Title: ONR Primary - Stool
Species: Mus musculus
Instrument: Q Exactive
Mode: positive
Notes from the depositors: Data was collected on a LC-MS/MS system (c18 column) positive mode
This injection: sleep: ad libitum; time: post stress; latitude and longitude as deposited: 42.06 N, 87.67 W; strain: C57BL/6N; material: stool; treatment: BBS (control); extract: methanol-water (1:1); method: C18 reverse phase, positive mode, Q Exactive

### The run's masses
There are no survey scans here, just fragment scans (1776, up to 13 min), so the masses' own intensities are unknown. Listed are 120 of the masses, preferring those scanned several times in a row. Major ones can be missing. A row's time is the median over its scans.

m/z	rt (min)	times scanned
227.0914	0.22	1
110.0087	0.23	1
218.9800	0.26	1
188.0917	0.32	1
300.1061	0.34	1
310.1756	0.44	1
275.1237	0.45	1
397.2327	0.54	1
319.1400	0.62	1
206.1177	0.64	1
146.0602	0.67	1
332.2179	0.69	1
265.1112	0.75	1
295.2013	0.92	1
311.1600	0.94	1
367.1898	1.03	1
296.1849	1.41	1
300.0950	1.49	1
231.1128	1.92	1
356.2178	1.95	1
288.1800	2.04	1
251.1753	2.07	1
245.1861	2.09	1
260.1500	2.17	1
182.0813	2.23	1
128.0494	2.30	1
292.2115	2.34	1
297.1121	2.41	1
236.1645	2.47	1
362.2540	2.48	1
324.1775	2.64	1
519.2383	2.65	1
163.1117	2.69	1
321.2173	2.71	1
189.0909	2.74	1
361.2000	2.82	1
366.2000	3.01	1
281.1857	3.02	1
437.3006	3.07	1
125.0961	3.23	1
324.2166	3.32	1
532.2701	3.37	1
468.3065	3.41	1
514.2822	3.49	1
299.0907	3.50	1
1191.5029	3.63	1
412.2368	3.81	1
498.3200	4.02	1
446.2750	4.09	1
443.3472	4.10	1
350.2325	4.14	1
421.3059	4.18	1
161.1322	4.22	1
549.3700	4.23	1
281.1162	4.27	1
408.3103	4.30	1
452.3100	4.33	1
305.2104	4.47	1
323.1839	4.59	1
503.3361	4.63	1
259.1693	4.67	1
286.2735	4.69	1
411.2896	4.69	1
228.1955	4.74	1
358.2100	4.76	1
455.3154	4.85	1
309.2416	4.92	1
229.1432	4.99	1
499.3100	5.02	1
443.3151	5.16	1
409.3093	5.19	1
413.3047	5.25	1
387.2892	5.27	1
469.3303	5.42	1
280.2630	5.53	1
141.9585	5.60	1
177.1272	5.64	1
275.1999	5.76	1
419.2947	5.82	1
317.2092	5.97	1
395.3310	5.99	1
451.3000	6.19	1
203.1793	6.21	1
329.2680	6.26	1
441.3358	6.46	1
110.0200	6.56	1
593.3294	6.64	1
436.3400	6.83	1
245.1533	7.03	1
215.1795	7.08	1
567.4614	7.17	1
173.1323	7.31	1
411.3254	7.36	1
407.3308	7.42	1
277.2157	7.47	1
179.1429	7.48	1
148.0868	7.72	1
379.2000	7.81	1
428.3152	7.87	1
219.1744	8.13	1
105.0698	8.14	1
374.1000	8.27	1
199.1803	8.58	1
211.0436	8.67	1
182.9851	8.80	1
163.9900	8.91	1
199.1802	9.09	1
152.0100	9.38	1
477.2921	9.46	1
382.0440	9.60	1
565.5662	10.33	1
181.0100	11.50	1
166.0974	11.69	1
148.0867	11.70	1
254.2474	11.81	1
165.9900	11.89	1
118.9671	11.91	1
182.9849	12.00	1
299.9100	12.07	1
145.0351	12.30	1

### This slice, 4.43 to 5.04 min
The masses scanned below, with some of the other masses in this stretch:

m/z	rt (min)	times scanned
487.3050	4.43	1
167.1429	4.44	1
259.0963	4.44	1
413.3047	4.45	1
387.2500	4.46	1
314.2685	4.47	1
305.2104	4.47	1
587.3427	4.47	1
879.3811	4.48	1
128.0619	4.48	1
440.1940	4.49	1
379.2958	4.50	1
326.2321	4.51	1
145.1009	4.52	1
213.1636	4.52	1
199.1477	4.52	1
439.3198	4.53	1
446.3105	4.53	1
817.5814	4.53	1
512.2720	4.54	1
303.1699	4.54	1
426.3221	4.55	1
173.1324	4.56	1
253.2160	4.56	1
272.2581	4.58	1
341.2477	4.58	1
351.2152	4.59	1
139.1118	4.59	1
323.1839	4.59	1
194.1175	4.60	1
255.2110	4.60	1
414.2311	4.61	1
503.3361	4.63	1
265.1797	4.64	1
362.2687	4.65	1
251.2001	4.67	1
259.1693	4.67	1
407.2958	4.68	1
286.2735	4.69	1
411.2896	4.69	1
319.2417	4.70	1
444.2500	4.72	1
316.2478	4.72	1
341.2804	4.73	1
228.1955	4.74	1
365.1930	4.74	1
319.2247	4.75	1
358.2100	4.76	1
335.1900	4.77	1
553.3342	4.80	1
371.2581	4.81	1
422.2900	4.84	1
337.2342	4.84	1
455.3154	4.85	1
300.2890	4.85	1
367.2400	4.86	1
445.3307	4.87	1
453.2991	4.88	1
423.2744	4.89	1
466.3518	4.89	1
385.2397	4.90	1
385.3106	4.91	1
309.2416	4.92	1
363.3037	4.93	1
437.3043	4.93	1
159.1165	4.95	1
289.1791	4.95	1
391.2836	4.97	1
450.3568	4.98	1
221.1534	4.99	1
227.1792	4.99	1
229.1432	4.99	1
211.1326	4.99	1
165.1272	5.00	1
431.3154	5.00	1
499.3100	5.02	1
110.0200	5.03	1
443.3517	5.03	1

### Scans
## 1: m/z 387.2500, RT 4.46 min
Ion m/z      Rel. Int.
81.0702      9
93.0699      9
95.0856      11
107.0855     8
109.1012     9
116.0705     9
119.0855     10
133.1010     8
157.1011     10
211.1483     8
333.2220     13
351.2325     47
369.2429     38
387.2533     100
Fragments with one fitting formula: 157.1011 C12H13+, 133.1010 C10H13+, 119.0855 C9H11+, 116.0705 C5H10NO2+, 109.1012 C8H13+, 107.0855 C8H11+, 95.0856 C7H11+, 93.0699 C7H9+, 81.0702 C6H9+. Formula: undetermined. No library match.

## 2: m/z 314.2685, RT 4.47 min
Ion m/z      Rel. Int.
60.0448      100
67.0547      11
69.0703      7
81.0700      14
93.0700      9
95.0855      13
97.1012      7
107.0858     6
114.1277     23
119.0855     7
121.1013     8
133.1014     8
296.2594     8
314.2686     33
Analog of 3-hydroxyhexadecanoyl glycine (CCCCCCCCCCCCCC(O)CC(=O)NCC(=O)O); mass difference -15.9949, -O. 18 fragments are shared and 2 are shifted. So [M+H]+ of C18H35NO3. The formula is firmer than the structure.
Peak assignments: 60.0448 = C2H6NO+; 67.0547 = C5H7+; 69.0703 = C5H9+; 81.0700 = C6H9+; 93.0700 = C7H9+; 95.0855 = C7H11+; 97.1012 = C7H13+; 107.0858 = C8H11+; 121.1013 = C9H13+; 296.2594 = C18H34NO2+ (H2O lost); 314.2686 = precursor

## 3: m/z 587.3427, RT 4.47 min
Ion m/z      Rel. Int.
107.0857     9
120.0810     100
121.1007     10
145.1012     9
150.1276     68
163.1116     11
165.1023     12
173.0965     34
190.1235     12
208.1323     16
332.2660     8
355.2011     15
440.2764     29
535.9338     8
C31H47N4O7+; most likely C31H46N4O7 as [M+H]+. No structure assigned. This scan alone may not settle the call. Estimated probability 0.71.
Peak assignments: 107.0857 = C8H11+; 120.0810 = C8H10N+; 121.1007 = C9H13+; 145.1012 = C11H13+; 150.1276 = C10H16N+; 163.1116 = C11H15O+; 165.1023 = C9H13N2O+; 173.0965 = C12H13O+; 190.1235 = C12H16NO+; 208.1323 = C12H18NO2+; 355.2011 = C21H27N2O3+; 440.2764 = C22H38N3O6+

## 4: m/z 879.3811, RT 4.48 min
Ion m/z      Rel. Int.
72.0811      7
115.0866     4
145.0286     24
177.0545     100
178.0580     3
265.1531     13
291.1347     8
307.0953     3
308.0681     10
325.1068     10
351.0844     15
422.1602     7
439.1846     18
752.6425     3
Tentative composition C48H55N4O12+. Estimated probability 0.89.
Peak assignments: 72.0811 = C4H10N+; 145.0286 = C9H5O2+; 177.0545 = C10H9O3+; 291.1347 = C15H19N2O4+; 325.1068 = C19H17O5+; 351.0844 = C18H13N3O5+•; 422.1602 = C24H24NO6+; 439.1846 = C24H27N2O6+

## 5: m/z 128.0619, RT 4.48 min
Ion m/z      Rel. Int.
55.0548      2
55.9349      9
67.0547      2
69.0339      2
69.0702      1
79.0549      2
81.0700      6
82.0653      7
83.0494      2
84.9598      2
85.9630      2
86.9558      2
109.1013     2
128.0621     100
Fragments with one fitting formula: 67.0547 C5H7+. Formula: undetermined. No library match.

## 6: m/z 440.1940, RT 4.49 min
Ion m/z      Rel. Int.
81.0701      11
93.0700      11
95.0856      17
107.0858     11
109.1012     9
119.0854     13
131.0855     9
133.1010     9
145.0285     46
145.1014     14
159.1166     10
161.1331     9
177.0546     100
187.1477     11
Fragments with one fitting formula: 161.1331 C12H17+, 159.1166 C12H15+, 145.1014 C11H13+, 133.1010 C10H13+, 131.0855 C10H11+, 119.0854 C9H11+, 109.1012 C8H13+, 107.0858 C8H11+, 95.0856 C7H11+, 93.0700 C7H9+, 81.0701 C6H9+. Ranked ion formulas (unconfirmed): C18H34NO9S+ 0.49. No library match.

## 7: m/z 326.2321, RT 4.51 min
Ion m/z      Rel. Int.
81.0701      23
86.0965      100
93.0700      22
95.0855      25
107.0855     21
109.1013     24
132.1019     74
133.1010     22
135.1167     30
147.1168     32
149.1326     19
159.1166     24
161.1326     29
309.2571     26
Composition C18H32NO4+; not identified further. Estimated probability 1.00. Class: Carboxylic acids and derivatives.
Chance of each structure for C18H31NO4 [M+H]+: N-<9,10-dihydrojasmonoyl>-(S)-isoleucine, CCCCCC1C(=O)CCC1CC(=O)NC(C(=O)O)C(C)CC, p=0.21; something else, p=0.79
Peak assignments: 81.0701 = C6H9+; 86.0965 = C5H12N+; 93.0700 = C7H9+; 95.0855 = C7H11+; 107.0855 = C8H11+; 109.1013 = C8H13+; 132.1019 = C6H14NO2+; 133.1010 = C10H13+; 135.1167 = C10H15+; 147.1168 = C11H15+; 149.1326 = C11H17+; 159.1166 = C12H15+; 161.1326 = C12H17+

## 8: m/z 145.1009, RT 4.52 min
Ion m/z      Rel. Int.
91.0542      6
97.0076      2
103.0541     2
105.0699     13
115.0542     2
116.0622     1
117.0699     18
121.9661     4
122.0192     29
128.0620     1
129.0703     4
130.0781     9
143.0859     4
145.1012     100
Composition C11H13+; not identified further. Estimated probability 1.00.
Chance of each structure for C11H14O [M+H-H2O]+: 4-methyl-1,2,3,4-tetrahydronaphthalen-1-ol, CC1CCC(O)c2ccccc21, p=0.04; 1-methyl-3,4-dihydro-2H-naphthalen-1-ol, CC1(O)CCCc2ccccc21, p=0.04; 2,2-dimethyl-1,3-dihydroinden-1-ol, CC1(C)Cc2ccccc2C1O, p=0.03; something else, p=0.89
Peak assignments: 91.0542 = C7H7+ (C4H6 lost); 103.0541 = C8H7+ (C3H6 lost); 105.0699 = C8H9+ (C3H4 lost); 115.0542 = C9H7+ (C2H6 lost); 117.0699 = C9H9+ (C2H4 lost); 129.0703 = C10H9+ (CH4 lost); 130.0781 = C10H10+•; 145.1012 = precursor

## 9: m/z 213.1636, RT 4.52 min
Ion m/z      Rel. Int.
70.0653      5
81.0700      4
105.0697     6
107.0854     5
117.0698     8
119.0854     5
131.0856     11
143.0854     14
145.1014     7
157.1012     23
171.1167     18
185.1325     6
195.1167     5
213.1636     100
Precursor loses C2H4 to 185.1325, C3H6 to 171.1167, C4H8 to 157.1012, C5H8 to 145.1014. Fragments with one fitting formula: 171.1167 C13H15+, 157.1012 C12H13+, 145.1014 C11H13+, 143.0854 C11H11+, 131.0856 C10H11+, 119.0854 C9H11+, 117.0698 C9H9+, 107.0854 C8H11+, 105.0697 C8H9+, 81.0700 C6H9+. Formula: undetermined. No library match.

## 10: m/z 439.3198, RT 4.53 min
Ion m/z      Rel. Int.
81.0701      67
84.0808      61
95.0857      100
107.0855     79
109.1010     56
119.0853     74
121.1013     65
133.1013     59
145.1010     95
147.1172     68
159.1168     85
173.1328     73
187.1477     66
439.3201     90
Fragments with one fitting formula: 173.1328 C13H17+, 159.1168 C12H15+, 147.1172 C11H15+, 145.1010 C11H13+, 133.1013 C10H13+, 121.1013 C9H13+, 119.0853 C9H11+, 109.1010 C8H13+, 107.0855 C8H11+, 95.0857 C7H11+, 84.0808 C5H10N+, 81.0701 C6H9+. Formula: undetermined. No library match.

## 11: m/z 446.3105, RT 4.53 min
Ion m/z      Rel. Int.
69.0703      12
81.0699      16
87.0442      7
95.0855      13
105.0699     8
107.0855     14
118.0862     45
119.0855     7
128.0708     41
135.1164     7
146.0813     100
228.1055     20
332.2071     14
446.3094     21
Ranked ion formulas (unconfirmed): C23H44NO7+ 0.67. If C23H44NO7+: assigned product ions: 332.2071 C16H30NO6+, 146.0813 C6H12NO3+, 135.1164 C10H15+, 128.0708 C6H10NO2+, 119.0855 C9H11+, 118.0862 C5H12NO2+, 107.0855 C8H11+, 105.0699 C8H9+, 95.0855 C7H11+, 87.0442 C4H7O2+, 81.0699 C6H9+, 69.0703 C5H9+. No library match.

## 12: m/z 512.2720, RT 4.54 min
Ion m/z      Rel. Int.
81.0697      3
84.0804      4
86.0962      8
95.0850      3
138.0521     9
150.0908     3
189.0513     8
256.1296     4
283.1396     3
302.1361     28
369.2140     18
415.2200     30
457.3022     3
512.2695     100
Fragments with one fitting formula: 95.0850 C7H11+, 86.0962 C5H12N+, 84.0804 C5H10N+, 81.0697 C6H9+. Formula: undetermined. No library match.

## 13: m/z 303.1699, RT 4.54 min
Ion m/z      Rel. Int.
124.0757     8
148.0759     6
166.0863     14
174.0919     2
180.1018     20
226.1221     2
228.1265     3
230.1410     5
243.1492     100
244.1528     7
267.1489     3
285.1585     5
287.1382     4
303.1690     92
[M+H]+ of C17H22N2O3; a weak lead is CCC1=C(C)C(=O)NC1=Cc1[nH]c(C)c(CCC(=O)O)c1C or something close to it. Estimated probability 0.52. Class: Tetrapyrroles and derivatives.
Chance of each structure for C17H22N2O3 [M+H]+: CCC1=C(C)C(=O)NC1=Cc1[nH]c(C)c(CCC(=O)O)c1C, p=0.29; CCC1=C(CC)C(=Cc2[nH]cc(CCC(=O)O)c2C)NC1=O, p=0.05; CCC1=C(C)C(=O)NC1=Cc1cc(C)c(CCCC(=O)O)[nH]1, p=0.04; something else, p=0.62
Peak assignments: 124.0757 = C7H10NO+; 148.0759 = C9H10NO+; 166.0863 = C9H12NO2+; 180.1018 = C10H14NO2+; 243.1492 = C15H19N2O+ (C2H4O2 lost); 285.1585 = C17H21N2O2+ (H2O lost); 303.1690 = precursor

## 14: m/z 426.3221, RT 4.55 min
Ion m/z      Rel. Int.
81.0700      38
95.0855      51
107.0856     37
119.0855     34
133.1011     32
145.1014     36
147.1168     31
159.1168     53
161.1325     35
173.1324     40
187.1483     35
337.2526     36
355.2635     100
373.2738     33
[M+NH4]+ of C24H40O5, probably Muricholic acid, CC(CCC(=O)O)C1CCC2C3C(O)C(O)C4CC(O)CCC4(C)C3CCC12C. Estimated probability 0.71. Class: Steroids and steroid derivatives.
Chance of each structure for C24H40O5 [M+NH4]+: Muricholic acid, CC(CCC(=O)O)C1CCC2C3C(O)C(O)C4CC(O)CCC4(C)C3CCC12C, p=0.71; CC(CCC(=O)O)C1CCC2C3C(O)CC4CC(O)CCC4(C)C3C(O)CC12C, p=0.05; something else, p=0.24
Peak assignments: 81.0700 = C6H9+; 95.0855 = C7H11+; 107.0856 = C8H11+; 119.0855 = C9H11+; 133.1011 = C10H13+; 145.1014 = C11H13+; 147.1168 = C11H15+; 159.1168 = C12H15+; 161.1325 = C12H17+; 173.1324 = C13H17+; 187.1483 = C14H19+; 337.2526 = C24H33O+; 355.2635 = C24H35O2+; 373.2738 = C24H37O3+ (2 H2O + NH3 lost)

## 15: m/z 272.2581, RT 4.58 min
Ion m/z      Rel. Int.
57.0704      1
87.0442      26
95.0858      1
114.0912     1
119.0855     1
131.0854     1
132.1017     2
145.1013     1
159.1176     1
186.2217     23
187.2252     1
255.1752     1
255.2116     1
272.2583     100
[M]+ of C16H34NO2; probably 3-carboxypropyl-decyl-dimethylazanium, CCCCCCCCCC[N+](C)(C)CCCC(=O)O or a near isomer. Estimated probability 0.76. Class: Fatty Acyls.
Peak assignments: 57.0704 = C4H9+; 87.0442 = C4H7O2+; 132.1017 = C6H14NO2+; 186.2217 = C12H28N+ (C4H6O2 lost); 272.2583 = precursor

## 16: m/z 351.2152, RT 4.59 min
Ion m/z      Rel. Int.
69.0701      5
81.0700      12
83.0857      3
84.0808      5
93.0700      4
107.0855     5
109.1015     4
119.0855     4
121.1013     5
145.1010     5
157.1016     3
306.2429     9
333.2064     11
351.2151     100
Fragments with one fitting formula: 157.1016 C12H13+, 145.1010 C11H13+, 121.1013 C9H13+, 119.0855 C9H11+, 109.1015 C8H13+, 107.0855 C8H11+, 93.0700 C7H9+, 84.0808 C5H10N+, 83.0857 C6H11+, 81.0700 C6H9+, 69.0701 C5H9+. Formula: undetermined. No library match.

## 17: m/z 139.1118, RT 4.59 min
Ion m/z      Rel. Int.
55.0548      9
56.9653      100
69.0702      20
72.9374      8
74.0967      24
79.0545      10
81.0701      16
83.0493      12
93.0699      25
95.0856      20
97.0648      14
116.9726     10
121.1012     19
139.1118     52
Composition C9H15O+; not identified further. Estimated probability 1.00.
Chance of each structure: Trans,cis-2,6-Nonadienal, CCC=CCCC=CC=O as [M+H]+, p=0.05; 4-Hydroxynonenal, CCCCCC(O)C=CC=O as [M+H-H2O]+, p=0.05; 2-prop-2-enylcyclohexan-1-one, C=CCC1CCCCC1=O as [M+H]+, p=0.03; something else, p=0.87
Peak assignments: 55.0548 = C4H7+ (C5H8O lost); 69.0702 = C5H9+ (C4H6O lost); 79.0545 = C6H7+ (C3H8O lost); 81.0701 = C6H9+ (C3H6O lost); 83.0493 = C5H7O+ (C4H8 lost); 93.0699 = C7H9+ (C2H6O lost); 95.0856 = C7H11+ (C2H4O lost); 97.0648 = C6H9O+ (C3H6 lost); 121.1012 = C9H13+ (H2O lost); 139.1118 = precursor

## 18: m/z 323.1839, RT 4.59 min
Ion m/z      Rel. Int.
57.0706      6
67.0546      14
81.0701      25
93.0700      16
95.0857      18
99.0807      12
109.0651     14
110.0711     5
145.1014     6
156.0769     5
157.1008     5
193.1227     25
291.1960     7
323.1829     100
Fragments with one fitting formula: 157.1008 C12H13+, 156.0769 C6H10N3O2+, 145.1014 C11H13+, 109.0651 C7H9O+, 99.0807 C6H11O+, 95.0857 C7H11+, 93.0700 C7H9+, 81.0701 C6H9+, 67.0546 C5H7+. Ranked ion formulas (unconfirmed): C18H27O5+ 0.18. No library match. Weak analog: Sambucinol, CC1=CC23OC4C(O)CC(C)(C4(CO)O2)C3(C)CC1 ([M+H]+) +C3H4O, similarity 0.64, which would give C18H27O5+.

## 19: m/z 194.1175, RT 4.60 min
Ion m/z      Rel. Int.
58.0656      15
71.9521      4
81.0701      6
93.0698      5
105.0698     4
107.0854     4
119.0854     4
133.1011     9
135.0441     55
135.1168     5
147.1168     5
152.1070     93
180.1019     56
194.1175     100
Tentative composition C11H16NO2+. Estimated probability 0.74.
Peak assignments: 58.0656 = C3H8N+; 81.0701 = C6H9+; 93.0698 = C7H9+; 105.0698 = C8H9+ (C3H7NO2 lost); 107.0854 = C8H11+ (C3H5NO2 lost); 119.0854 = C9H11+ (C2H5NO2 lost); 133.1011 = C10H13+ (CH3NO2 lost); 135.0441 = C8H7O2+ (C3H9N lost); 135.1168 = C10H15+ (CHNO2 lost); 152.1070 = C9H14NO+ (C2H2O lost); 180.1019 = C10H14NO2+ (CH2 lost); 194.1175 = precursor

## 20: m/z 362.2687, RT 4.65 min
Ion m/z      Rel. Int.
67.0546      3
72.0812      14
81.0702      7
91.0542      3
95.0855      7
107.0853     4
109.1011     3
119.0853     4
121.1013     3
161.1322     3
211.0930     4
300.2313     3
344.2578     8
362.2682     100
Composition C22H36NO3+; not identified further. Estimated probability 0.98.
Peak assignments: 67.0546 = C5H7+; 72.0812 = C4H10N+; 81.0702 = C6H9+; 91.0542 = C7H7+; 95.0855 = C7H11+; 107.0853 = C8H11+; 109.1011 = C8H13+; 119.0853 = C9H11+; 121.1013 = C9H13+; 161.1322 = C12H17+; 300.2313 = C20H30NO+ (C2H6O2 lost); 344.2578 = C22H34NO2+ (H2O lost); 362.2682 = precursor

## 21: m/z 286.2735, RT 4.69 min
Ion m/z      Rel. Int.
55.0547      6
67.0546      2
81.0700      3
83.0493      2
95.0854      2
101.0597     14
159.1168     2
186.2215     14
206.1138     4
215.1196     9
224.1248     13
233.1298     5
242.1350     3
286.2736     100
C17H36NO2+; most likely C17H36NO2 as [M]+. No structure assigned. Estimated probability 0.77.
Chance of each structure for C17H36NO2 [M]+: CCCCCCCCCC[N+](C)(C)CCCCC(=O)O (in silico), p=0.19; something else, p=0.81
Peak assignments: 55.0547 = C4H7+; 67.0546 = C5H7+; 81.0700 = C6H9+; 83.0493 = C5H7O+; 95.0854 = C7H11+; 101.0597 = C5H9O2+; 186.2215 = C12H28N+; 286.2736 = precursor

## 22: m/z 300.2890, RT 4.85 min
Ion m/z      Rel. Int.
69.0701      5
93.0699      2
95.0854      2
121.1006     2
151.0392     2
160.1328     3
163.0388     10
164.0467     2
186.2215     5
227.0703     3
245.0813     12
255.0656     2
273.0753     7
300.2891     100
Tentative composition C18H38NO2+.

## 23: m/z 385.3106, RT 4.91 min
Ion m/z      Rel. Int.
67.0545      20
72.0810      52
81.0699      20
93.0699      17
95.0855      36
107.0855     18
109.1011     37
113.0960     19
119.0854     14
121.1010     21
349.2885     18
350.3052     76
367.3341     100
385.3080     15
Tentative composition C26H41O2+. This ion alone may not settle the call. Estimated probability 0.59.
Peak assignments: 67.0545 = C5H7+; 81.0699 = C6H9+; 93.0699 = C7H9+; 95.0855 = C7H11+; 107.0855 = C8H11+; 109.1011 = C8H13+; 113.0960 = C7H13O+; 119.0854 = C9H11+; 121.1010 = C9H13+; 349.2885 = C26H37+ (2 H2O lost); 385.3080 = precursor

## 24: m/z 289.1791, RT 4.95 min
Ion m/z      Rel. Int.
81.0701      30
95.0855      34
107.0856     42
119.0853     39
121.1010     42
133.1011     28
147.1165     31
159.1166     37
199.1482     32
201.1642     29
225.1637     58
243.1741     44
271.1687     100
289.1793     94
C18H25O3+; most likely C18H24O3 as [M+H]+. No structure assigned. Estimated probability 0.86.
Peak assignments: 81.0701 = C6H9+; 95.0855 = C7H11+; 107.0856 = C8H11+; 119.0853 = C9H11+; 121.1010 = C9H13+; 133.1011 = C10H13+; 147.1165 = C11H15+; 159.1166 = C12H15+; 199.1482 = C15H19+ (C3H6O3 lost); 201.1642 = C15H21+ (C3H4O3 lost); 225.1637 = C17H21+ (CH2O2 + H2O lost); 243.1741 = C17H23O+ (CH2O2 lost); 271.1687 = C18H23O2+ (H2O lost); 289.1793 = precursor

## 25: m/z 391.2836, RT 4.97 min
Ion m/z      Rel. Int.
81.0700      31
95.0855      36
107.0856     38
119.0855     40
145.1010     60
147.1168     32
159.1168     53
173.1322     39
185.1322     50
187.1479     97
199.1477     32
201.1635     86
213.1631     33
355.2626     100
Composition C24H39O4+; not identified further. Estimated probability 1.00.
Peak assignments: 81.0700 = C6H9+; 95.0855 = C7H11+; 107.0856 = C8H11+; 119.0855 = C9H11+; 145.1010 = C11H13+; 147.1168 = C11H15+; 159.1168 = C12H15+; 173.1322 = C13H17+; 185.1322 = C14H17+; 187.1479 = C14H19+; 199.1477 = C15H19+; 201.1635 = C15H21+; 213.1631 = C16H21+; 355.2626 = C24H35O2+ (2 H2O lost)

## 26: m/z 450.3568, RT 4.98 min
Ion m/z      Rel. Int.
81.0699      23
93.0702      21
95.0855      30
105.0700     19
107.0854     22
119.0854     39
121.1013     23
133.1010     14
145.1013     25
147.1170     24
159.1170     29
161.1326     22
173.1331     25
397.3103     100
Composition C27H48NO4+; not identified further. Estimated probability 1.00. Class: Steroids and steroid derivatives.
Peak assignments: 81.0699 = C6H9+; 93.0702 = C7H9+; 95.0855 = C7H11+; 105.0700 = C8H9+; 107.0854 = C8H11+; 119.0854 = C9H11+; 121.1013 = C9H13+; 133.1010 = C10H13+; 145.1013 = C11H13+; 147.1170 = C11H15+; 159.1170 = C12H15+; 161.1326 = C12H17+; 173.1331 = C13H17+; 397.3103 = C27H41O2+ (2 H2O + NH3 lost)

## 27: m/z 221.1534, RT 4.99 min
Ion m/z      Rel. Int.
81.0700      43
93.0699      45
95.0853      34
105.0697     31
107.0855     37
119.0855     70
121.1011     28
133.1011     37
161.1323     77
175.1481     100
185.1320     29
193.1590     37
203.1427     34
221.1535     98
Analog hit: Walleminone | C=C1CC(O)C(O)C(C)C(=O)CC2C1CC2(C)C | [M+H-H2O]+ | delta -14.0157 | -CH2. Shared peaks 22, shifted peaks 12. Ion formula C14H21O2+. The link is tentative.
Peak assignments: 81.0700 = C6H9+; 93.0699 = C7H9+; 95.0853 = C7H11+; 105.0697 = C8H9+; 107.0855 = C8H11+; 119.0855 = C9H11+; 121.1011 = C9H13+; 133.1011 = C10H13+ (C4H8O2 lost); 161.1323 = C12H17+ (C2H4O2 lost); 175.1481 = C13H19+ (CH2O2 lost); 185.1320 = C14H17+ (2 H2O lost); 203.1427 = C14H19O+ (H2O lost); 221.1535 = precursor

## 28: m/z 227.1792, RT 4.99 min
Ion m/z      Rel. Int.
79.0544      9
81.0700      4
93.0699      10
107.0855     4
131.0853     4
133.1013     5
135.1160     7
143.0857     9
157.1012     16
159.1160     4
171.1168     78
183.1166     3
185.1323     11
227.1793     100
Composition C17H23+; not identified further. Estimated probability 0.98.
Chance of each structure for C17H24O [M+H-H2O]+: Cc1ccc2c(c1)CCC(C)(O)CCC1(C)CC21, p=0.09; 1,1,4a,6-tetramethyl-3,4,9,9a-tetrahydro-2H-fluoren-9-ol, Cc1ccc2c(c1)C1(C)CCCC(C)(C)C1C2O, p=0.06; CC1(C)CCC(C)(C)c2cc3c(cc21)CCC3O, p=0.05; something else, p=0.80
Peak assignments: 79.0544 = C6H7+; 81.0700 = C6H9+; 93.0699 = C7H9+; 107.0855 = C8H11+; 131.0853 = C10H11+ (C7H12 lost); 133.1013 = C10H13+ (C7H10 lost); 135.1160 = C10H15+ (C7H8 lost); 143.0857 = C11H11+ (C6H12 lost); 157.1012 = C12H13+ (C5H10 lost); 159.1160 = C12H15+ (C5H8 lost); 171.1168 = C13H15+ (C4H8 lost); 183.1166 = C14H15+ (C3H8 lost); 185.1323 = C14H17+ (C3H6 lost); 227.1793 = precursor

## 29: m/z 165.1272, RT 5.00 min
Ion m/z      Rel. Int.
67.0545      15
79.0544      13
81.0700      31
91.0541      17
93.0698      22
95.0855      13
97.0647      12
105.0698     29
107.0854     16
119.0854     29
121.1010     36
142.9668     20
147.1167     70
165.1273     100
Composition C11H17O+; not identified further. May be an in-source fragment. Estimated probability 1.00.
Peak assignments: 67.0545 = C5H7+ (C6H10O lost); 79.0544 = C6H7+ (C5H10O lost); 81.0700 = C6H9+ (C5H8O lost); 91.0541 = C7H7+ (C4H10O lost); 93.0698 = C7H9+ (C4H8O lost); 95.0855 = C7H11+ (C4H6O lost); 97.0647 = C6H9O+ (C5H8 lost); 105.0698 = C8H9+ (C3H8O lost); 107.0854 = C8H11+ (C3H6O lost); 119.0854 = C9H11+ (C2H6O lost); 121.1010 = C9H13+ (C2H4O lost); 147.1167 = C11H15+ (H2O lost); 165.1273 = precursor

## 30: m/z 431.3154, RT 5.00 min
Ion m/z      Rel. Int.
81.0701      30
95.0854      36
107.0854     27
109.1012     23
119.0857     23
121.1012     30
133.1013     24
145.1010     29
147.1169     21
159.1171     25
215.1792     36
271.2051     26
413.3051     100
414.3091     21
Composition C27H43O4+; not identified further. Estimated probability 1.00. Class: Steroids and steroid derivatives.
Peak assignments: 81.0701 = C6H9+; 95.0854 = C7H11+; 107.0854 = C8H11+; 109.1012 = C8H13+; 119.0857 = C9H11+; 121.1012 = C9H13+; 133.1013 = C10H13+; 145.1010 = C11H13+; 147.1169 = C11H15+; 159.1171 = C12H15+; 215.1792 = C16H23+; 271.2051 = C19H27O+; 413.3051 = C27H41O3+ (H2O lost)

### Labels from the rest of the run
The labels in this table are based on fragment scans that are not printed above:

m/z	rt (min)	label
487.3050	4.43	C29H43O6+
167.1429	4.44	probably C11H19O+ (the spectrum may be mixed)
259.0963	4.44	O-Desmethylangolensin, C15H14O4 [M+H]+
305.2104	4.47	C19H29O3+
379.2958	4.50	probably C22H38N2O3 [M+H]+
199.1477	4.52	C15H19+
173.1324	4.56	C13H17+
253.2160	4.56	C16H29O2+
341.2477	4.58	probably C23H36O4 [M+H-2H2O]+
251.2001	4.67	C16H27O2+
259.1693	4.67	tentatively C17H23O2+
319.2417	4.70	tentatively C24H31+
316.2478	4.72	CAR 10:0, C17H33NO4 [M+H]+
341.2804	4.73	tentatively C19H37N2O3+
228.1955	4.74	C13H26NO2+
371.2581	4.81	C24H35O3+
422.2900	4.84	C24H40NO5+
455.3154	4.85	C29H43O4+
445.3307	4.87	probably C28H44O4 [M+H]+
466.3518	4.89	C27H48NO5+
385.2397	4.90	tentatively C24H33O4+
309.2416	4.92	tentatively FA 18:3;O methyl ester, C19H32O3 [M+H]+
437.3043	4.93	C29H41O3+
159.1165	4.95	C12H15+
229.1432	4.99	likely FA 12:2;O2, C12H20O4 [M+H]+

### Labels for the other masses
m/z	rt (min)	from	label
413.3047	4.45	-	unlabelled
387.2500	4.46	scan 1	unlabelled
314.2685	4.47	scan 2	probably C18H35NO3 [M+H]+
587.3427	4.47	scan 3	probably C31H46N4O7 [M+H]+
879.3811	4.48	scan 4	tentatively C48H55N4O12+
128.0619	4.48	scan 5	unlabelled
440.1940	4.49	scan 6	unlabelled
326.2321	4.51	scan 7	C18H32NO4+
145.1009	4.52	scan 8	C11H13+
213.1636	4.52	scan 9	unlabelled
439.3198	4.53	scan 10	unlabelled
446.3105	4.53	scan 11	unlabelled
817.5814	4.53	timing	probably [2M+H]+ of the molecule that gives 426.3221 (likely Muricholic acid)
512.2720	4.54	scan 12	unlabelled
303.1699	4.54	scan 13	tentatively CCC1=C(C)C(=O)NC1=Cc1[nH]c(C)c(CCC(=O)O)c1C or an isomer, C17H22N2O3 [M+H]+
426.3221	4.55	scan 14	likely Muricholic acid, C24H40O5 [M+NH4]+
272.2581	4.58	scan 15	likely 3-carboxypropyl-decyl-dimethylazanium or an isomer, C16H34NO2 [M]+, usually a lab contaminant
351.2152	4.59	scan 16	unlabelled
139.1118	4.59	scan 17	C9H15O+
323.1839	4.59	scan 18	unlabelled
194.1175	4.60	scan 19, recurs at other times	tentatively C11H16NO2+ (perhaps background, or a peak's tail)
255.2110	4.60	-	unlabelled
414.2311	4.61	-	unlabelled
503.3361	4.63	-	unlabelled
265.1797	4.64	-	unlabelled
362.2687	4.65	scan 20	C22H36NO3+
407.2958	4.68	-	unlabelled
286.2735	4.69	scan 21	probably C17H36NO2 [M]+
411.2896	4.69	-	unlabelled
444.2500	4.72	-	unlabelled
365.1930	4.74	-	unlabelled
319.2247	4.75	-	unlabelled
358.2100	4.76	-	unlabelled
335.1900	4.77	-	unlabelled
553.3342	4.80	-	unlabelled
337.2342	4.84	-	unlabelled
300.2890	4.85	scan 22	tentatively C18H38NO2+
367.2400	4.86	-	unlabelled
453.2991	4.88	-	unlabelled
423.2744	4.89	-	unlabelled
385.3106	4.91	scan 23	tentatively C26H41O2+
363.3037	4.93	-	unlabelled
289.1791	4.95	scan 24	probably C18H24O3 [M+H]+
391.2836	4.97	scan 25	C24H39O4+
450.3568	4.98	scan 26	C27H48NO4+
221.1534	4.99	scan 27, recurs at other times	C14H21O2+ (perhaps background, or a peak's tail)
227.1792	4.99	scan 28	C17H23+
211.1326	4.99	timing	probably [M+H-H2O]+ of the molecule that gives 229.1432 (likely FA 12:2;O2)
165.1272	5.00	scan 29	C11H17O+
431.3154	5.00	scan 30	C27H43O4+
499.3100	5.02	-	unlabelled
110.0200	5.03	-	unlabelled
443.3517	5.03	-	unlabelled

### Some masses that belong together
- At 4.55 min, 2 masses probably come from one molecule, likely Muricholic acid (C24H40O5): 426.3221 [M+NH4]+ and 817.5814 [2M+H]+.
- At 4.99 min, 2 masses probably come from one molecule, likely FA 12:2;O2 (C12H20O4): 229.1432 [M+H]+ and 211.1326 [M+H-H2O]+.